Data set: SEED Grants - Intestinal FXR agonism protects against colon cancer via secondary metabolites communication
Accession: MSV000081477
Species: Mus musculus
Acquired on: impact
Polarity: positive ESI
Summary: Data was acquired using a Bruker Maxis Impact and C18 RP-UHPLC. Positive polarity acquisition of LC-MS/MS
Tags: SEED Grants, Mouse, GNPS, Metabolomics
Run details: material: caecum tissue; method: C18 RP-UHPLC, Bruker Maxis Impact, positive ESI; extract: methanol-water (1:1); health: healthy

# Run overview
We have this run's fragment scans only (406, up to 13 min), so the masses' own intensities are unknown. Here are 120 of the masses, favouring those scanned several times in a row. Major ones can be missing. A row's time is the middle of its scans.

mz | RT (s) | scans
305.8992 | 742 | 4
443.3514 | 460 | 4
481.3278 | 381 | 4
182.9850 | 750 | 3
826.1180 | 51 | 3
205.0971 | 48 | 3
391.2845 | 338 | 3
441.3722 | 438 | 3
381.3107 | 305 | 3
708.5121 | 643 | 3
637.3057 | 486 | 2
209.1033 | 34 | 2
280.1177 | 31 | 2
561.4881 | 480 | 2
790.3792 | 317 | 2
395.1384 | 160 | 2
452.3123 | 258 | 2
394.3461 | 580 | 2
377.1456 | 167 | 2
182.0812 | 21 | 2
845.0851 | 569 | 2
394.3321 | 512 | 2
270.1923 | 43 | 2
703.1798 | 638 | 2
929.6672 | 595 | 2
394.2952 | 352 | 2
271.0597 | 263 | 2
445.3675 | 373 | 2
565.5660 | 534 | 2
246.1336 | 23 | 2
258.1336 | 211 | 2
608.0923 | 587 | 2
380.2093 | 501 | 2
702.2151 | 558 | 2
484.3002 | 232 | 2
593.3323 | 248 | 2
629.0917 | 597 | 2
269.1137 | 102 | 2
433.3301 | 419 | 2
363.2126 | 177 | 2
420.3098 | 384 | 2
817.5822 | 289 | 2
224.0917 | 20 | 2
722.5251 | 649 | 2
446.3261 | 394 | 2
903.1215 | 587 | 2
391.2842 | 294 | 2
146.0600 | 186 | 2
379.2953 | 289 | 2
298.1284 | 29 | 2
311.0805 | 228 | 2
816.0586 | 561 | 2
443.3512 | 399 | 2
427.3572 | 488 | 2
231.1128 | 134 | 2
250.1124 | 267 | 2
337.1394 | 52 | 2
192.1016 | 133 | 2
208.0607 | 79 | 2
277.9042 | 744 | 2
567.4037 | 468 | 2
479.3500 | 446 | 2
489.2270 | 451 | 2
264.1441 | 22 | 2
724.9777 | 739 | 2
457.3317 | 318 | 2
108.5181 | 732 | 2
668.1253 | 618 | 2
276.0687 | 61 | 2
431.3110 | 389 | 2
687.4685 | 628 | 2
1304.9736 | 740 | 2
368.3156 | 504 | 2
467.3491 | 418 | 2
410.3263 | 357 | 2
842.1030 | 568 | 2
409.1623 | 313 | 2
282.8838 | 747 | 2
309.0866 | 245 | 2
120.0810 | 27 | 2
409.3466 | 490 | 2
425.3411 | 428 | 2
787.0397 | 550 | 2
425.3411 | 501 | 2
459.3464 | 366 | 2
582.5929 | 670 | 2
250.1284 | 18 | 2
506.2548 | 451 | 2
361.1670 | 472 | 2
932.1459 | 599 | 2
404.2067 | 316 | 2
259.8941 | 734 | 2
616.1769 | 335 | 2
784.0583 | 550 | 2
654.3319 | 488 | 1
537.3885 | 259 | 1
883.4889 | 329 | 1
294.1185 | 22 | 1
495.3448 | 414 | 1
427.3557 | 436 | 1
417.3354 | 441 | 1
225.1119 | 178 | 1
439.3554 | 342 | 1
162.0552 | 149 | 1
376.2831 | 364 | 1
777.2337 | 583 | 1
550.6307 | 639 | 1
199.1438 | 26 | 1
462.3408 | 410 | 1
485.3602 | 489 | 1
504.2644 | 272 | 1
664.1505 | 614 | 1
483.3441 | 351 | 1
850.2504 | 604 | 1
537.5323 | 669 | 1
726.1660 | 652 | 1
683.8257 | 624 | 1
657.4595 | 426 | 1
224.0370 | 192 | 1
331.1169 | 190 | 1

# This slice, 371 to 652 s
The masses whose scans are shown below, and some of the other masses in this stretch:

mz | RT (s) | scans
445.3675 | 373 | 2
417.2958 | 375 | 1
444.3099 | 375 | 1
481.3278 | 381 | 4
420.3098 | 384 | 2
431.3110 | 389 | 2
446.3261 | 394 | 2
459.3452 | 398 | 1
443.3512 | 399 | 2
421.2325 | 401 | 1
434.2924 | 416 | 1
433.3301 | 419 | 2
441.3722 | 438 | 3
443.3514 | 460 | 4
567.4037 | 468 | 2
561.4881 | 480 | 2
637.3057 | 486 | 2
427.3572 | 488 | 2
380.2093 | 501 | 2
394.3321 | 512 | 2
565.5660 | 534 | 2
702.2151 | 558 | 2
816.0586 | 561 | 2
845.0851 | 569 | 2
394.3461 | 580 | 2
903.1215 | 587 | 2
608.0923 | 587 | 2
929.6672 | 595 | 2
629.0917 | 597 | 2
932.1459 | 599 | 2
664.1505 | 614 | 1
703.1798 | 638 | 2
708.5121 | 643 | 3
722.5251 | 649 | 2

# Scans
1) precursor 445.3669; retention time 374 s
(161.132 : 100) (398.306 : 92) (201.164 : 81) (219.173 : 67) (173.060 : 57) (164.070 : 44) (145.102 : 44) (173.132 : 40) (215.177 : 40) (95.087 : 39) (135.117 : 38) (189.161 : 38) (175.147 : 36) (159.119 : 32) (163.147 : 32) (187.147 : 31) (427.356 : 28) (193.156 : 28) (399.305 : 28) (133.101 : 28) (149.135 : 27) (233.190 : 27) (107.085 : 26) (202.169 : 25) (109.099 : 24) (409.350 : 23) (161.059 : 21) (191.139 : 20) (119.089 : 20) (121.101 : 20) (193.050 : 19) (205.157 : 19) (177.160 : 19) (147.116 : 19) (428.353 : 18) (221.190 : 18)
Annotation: Composition C29H49O3+; not identified further. A better scan would help confirm this.

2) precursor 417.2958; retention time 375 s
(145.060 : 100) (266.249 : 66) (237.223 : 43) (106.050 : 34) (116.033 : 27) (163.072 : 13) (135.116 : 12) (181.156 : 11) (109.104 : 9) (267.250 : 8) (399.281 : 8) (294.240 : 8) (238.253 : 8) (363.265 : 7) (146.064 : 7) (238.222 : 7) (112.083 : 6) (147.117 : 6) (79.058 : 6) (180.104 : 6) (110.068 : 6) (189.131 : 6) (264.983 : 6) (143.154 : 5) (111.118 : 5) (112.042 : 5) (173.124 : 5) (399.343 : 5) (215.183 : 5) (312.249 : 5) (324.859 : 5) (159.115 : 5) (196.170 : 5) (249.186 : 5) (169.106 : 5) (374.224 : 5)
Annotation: Best ion formula, uncertain: C21H41N2O6+. A better scan would help confirm this.

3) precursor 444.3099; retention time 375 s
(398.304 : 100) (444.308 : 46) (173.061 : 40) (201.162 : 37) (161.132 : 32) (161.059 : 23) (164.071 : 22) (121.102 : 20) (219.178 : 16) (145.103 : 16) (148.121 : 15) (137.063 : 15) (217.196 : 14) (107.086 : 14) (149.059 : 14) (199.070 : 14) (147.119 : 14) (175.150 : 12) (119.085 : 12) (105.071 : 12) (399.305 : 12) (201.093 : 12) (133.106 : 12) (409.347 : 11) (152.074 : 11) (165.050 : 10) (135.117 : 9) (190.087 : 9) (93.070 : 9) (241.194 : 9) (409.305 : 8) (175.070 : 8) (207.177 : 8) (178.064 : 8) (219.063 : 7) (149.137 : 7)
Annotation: Best ion formula, uncertain: C27H42NO4+.

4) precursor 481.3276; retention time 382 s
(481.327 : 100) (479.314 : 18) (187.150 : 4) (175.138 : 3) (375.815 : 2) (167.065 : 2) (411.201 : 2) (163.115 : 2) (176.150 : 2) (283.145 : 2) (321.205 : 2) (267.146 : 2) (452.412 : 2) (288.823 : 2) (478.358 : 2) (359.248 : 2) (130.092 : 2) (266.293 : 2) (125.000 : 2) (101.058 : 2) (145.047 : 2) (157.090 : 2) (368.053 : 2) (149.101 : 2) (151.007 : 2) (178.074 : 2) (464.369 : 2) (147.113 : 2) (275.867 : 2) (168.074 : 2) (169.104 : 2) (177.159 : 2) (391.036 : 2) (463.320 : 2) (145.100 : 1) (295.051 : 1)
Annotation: Best ion formula, uncertain: C29H46NaO4+. Another ion of the same compound would help confirm this.

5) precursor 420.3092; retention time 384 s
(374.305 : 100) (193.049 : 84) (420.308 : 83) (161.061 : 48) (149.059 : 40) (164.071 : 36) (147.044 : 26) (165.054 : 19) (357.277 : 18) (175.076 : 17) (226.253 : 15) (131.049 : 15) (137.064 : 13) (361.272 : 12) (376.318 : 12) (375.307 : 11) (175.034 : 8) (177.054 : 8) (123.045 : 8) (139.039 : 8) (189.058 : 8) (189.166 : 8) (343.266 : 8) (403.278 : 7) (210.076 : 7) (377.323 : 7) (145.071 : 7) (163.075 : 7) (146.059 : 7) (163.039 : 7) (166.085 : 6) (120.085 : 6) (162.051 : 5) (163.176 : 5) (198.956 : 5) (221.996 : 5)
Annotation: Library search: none. No formula scored well. Mass differences fit CH2O2 to 374.305. By mass alone: 139.039 C7H7O3+, 131.049 C9H7O+.

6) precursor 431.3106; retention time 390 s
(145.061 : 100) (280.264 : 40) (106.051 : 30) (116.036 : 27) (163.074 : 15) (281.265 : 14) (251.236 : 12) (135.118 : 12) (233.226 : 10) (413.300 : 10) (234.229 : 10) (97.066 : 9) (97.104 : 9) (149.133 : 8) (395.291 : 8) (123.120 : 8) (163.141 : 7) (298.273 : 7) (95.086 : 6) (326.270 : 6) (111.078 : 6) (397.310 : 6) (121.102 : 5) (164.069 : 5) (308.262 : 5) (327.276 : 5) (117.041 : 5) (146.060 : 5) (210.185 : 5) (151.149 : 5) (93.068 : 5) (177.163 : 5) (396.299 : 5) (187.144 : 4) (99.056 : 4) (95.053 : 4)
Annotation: [M+H]+ of C22H42N2O6; a weak lead is N-3-hydroxy-13-methyl-hexadecanoyl glycyl-serine, CC(C)CCCCCCCCCCCC(O)CC(=O)NCC(=O)NC(CO)C(=O)O or something close to it. Class: Carboxylic acids and derivatives.
Peaks: m/z 95.086 C7H11+; m/z 97.066 C6H9O+; m/z 99.056 C4H7N2O+; m/z 135.118 C10H15+; m/z 145.061 C5H9N2O3+; m/z 146.060 C9H8NO+; m/z 149.133 C11H17+; m/z 177.163 C13H21+; m/z 187.144 C9H19N2O2+; m/z 210.185 C13H24NO+; m/z 233.226 C17H29+; m/z 280.264 C18H34NO+; m/z 298.273 C18H36NO2+; m/z 326.270 C19H36NO3+; m/z 395.291 C22H39N2O4+; m/z 413.300 C22H41N2O5+

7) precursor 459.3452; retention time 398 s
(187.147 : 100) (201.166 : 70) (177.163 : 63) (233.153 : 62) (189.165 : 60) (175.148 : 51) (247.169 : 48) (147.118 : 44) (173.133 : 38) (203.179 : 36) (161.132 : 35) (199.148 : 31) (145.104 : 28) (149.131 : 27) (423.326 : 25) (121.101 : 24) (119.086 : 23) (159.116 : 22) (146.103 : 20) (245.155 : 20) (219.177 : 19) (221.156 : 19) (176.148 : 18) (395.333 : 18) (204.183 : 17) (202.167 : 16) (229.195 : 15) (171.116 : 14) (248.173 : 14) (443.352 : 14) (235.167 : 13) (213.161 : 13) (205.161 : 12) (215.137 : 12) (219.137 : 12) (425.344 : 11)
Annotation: C29H47O4+; most likely C29H46O4 as [M+H]+. No structure assigned.

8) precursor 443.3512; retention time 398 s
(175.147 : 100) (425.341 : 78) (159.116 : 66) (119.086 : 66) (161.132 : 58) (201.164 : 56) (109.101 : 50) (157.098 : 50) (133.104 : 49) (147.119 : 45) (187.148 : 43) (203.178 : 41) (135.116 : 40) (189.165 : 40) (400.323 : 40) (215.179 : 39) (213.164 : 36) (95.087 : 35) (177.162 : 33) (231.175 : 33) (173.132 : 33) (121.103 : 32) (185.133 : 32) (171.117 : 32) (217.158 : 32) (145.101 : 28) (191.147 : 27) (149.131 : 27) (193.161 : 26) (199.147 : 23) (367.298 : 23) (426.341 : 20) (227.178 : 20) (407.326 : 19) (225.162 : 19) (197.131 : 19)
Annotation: Composition C29H47O3+; not identified further. A better scan would help confirm this.

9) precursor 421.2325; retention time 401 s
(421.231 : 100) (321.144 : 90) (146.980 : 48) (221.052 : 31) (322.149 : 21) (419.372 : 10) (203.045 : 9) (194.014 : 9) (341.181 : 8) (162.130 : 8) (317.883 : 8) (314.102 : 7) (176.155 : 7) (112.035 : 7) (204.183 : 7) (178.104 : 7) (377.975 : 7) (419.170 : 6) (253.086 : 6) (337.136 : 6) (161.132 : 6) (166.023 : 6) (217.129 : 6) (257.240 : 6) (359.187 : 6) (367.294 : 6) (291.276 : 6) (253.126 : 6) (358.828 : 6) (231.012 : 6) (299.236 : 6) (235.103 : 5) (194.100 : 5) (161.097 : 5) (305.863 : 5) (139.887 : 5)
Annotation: [M+Na]+ of C18H39O7P; best candidate, uncertain: Tri(butoxyethyl)phosphate, CCCCOCCOP(=O)(OCCOCCCC)OCCOCCCC.

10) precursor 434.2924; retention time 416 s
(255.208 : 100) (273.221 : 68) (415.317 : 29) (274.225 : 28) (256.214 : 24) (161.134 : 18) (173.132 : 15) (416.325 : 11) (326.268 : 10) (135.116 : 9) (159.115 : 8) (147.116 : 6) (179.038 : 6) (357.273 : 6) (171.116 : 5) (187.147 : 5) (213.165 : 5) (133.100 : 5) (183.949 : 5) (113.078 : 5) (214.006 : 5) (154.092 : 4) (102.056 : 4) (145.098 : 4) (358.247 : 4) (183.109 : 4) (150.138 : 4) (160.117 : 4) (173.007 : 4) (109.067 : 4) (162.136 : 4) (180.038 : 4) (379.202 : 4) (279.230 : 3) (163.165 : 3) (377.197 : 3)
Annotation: Composition C22H44NO5S+; not identified further. A better scan would help confirm this.

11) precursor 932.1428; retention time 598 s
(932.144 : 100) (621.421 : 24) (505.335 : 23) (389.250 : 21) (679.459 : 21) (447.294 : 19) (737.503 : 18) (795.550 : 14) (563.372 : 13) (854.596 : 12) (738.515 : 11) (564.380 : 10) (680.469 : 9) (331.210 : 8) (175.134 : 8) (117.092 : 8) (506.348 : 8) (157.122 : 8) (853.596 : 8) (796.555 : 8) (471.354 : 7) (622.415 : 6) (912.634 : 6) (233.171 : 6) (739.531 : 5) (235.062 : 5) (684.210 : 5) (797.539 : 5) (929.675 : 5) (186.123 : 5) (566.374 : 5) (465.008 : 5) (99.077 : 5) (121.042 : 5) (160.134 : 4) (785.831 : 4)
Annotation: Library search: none. No formula scored well. By mass alone: 160.134 C8H18NO2+, 157.122 C9H17O2+.

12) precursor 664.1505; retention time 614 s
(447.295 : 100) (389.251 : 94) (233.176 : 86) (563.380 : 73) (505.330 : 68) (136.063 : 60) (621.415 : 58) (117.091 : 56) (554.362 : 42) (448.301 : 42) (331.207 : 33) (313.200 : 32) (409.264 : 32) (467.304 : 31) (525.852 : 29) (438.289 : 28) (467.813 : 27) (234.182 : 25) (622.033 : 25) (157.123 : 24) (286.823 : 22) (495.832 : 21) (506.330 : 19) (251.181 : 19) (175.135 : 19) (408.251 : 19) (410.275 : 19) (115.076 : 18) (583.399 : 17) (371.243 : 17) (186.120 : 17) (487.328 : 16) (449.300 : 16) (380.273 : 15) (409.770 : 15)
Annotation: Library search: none. No formula scored well. By mass alone: 157.123 C9H17O2+, 117.091 C6H13O2+, 115.076 C6H11O2+.

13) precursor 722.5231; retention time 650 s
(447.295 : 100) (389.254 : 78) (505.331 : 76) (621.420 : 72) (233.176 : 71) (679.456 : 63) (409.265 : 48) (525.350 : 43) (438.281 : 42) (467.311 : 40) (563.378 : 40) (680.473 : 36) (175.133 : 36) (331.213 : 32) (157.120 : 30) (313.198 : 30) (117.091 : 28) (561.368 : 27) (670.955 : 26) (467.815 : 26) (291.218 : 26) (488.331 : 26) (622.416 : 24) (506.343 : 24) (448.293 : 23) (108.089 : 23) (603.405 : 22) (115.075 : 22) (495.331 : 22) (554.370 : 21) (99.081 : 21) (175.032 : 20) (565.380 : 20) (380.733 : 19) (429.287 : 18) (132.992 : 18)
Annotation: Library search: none. No formula scored well. By mass alone: 115.075 C6H11O2+, 99.081 C6H11O+.

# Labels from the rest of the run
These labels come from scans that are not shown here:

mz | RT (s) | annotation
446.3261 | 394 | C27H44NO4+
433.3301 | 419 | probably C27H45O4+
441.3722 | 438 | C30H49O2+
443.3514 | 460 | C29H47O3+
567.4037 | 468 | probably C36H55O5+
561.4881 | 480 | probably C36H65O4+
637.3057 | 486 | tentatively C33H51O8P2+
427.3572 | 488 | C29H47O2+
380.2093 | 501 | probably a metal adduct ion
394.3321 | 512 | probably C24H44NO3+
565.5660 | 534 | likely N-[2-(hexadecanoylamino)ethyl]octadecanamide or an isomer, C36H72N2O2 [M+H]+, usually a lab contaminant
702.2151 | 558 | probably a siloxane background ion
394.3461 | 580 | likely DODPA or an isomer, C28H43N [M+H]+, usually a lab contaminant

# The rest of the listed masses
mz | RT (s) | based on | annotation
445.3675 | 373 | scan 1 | probably C29H49O3+
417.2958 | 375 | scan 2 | tentatively C21H41N2O6+
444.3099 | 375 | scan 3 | tentatively C27H42NO4+
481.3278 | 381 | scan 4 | tentatively C29H46NaO4+
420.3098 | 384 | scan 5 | not assigned
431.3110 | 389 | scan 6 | tentatively N-3-hydroxy-13-methyl-hexadecanoyl glycyl-serine or an isomer, C22H42N2O6 [M+H]+
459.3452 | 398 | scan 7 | probably C29H46O4 [M+H]+
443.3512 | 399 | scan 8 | probably C29H47O3+
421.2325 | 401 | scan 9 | tentatively Tri(butoxyethyl)phosphate, C18H39O7P [M+Na]+, usually a lab contaminant
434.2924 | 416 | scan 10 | probably C22H44NO5S+
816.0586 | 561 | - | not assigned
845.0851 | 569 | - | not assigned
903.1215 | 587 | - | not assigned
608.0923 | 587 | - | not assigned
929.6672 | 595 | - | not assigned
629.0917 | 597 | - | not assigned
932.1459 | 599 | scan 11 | not assigned
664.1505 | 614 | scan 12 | not assigned
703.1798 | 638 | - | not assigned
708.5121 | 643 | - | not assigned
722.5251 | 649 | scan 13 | not assigned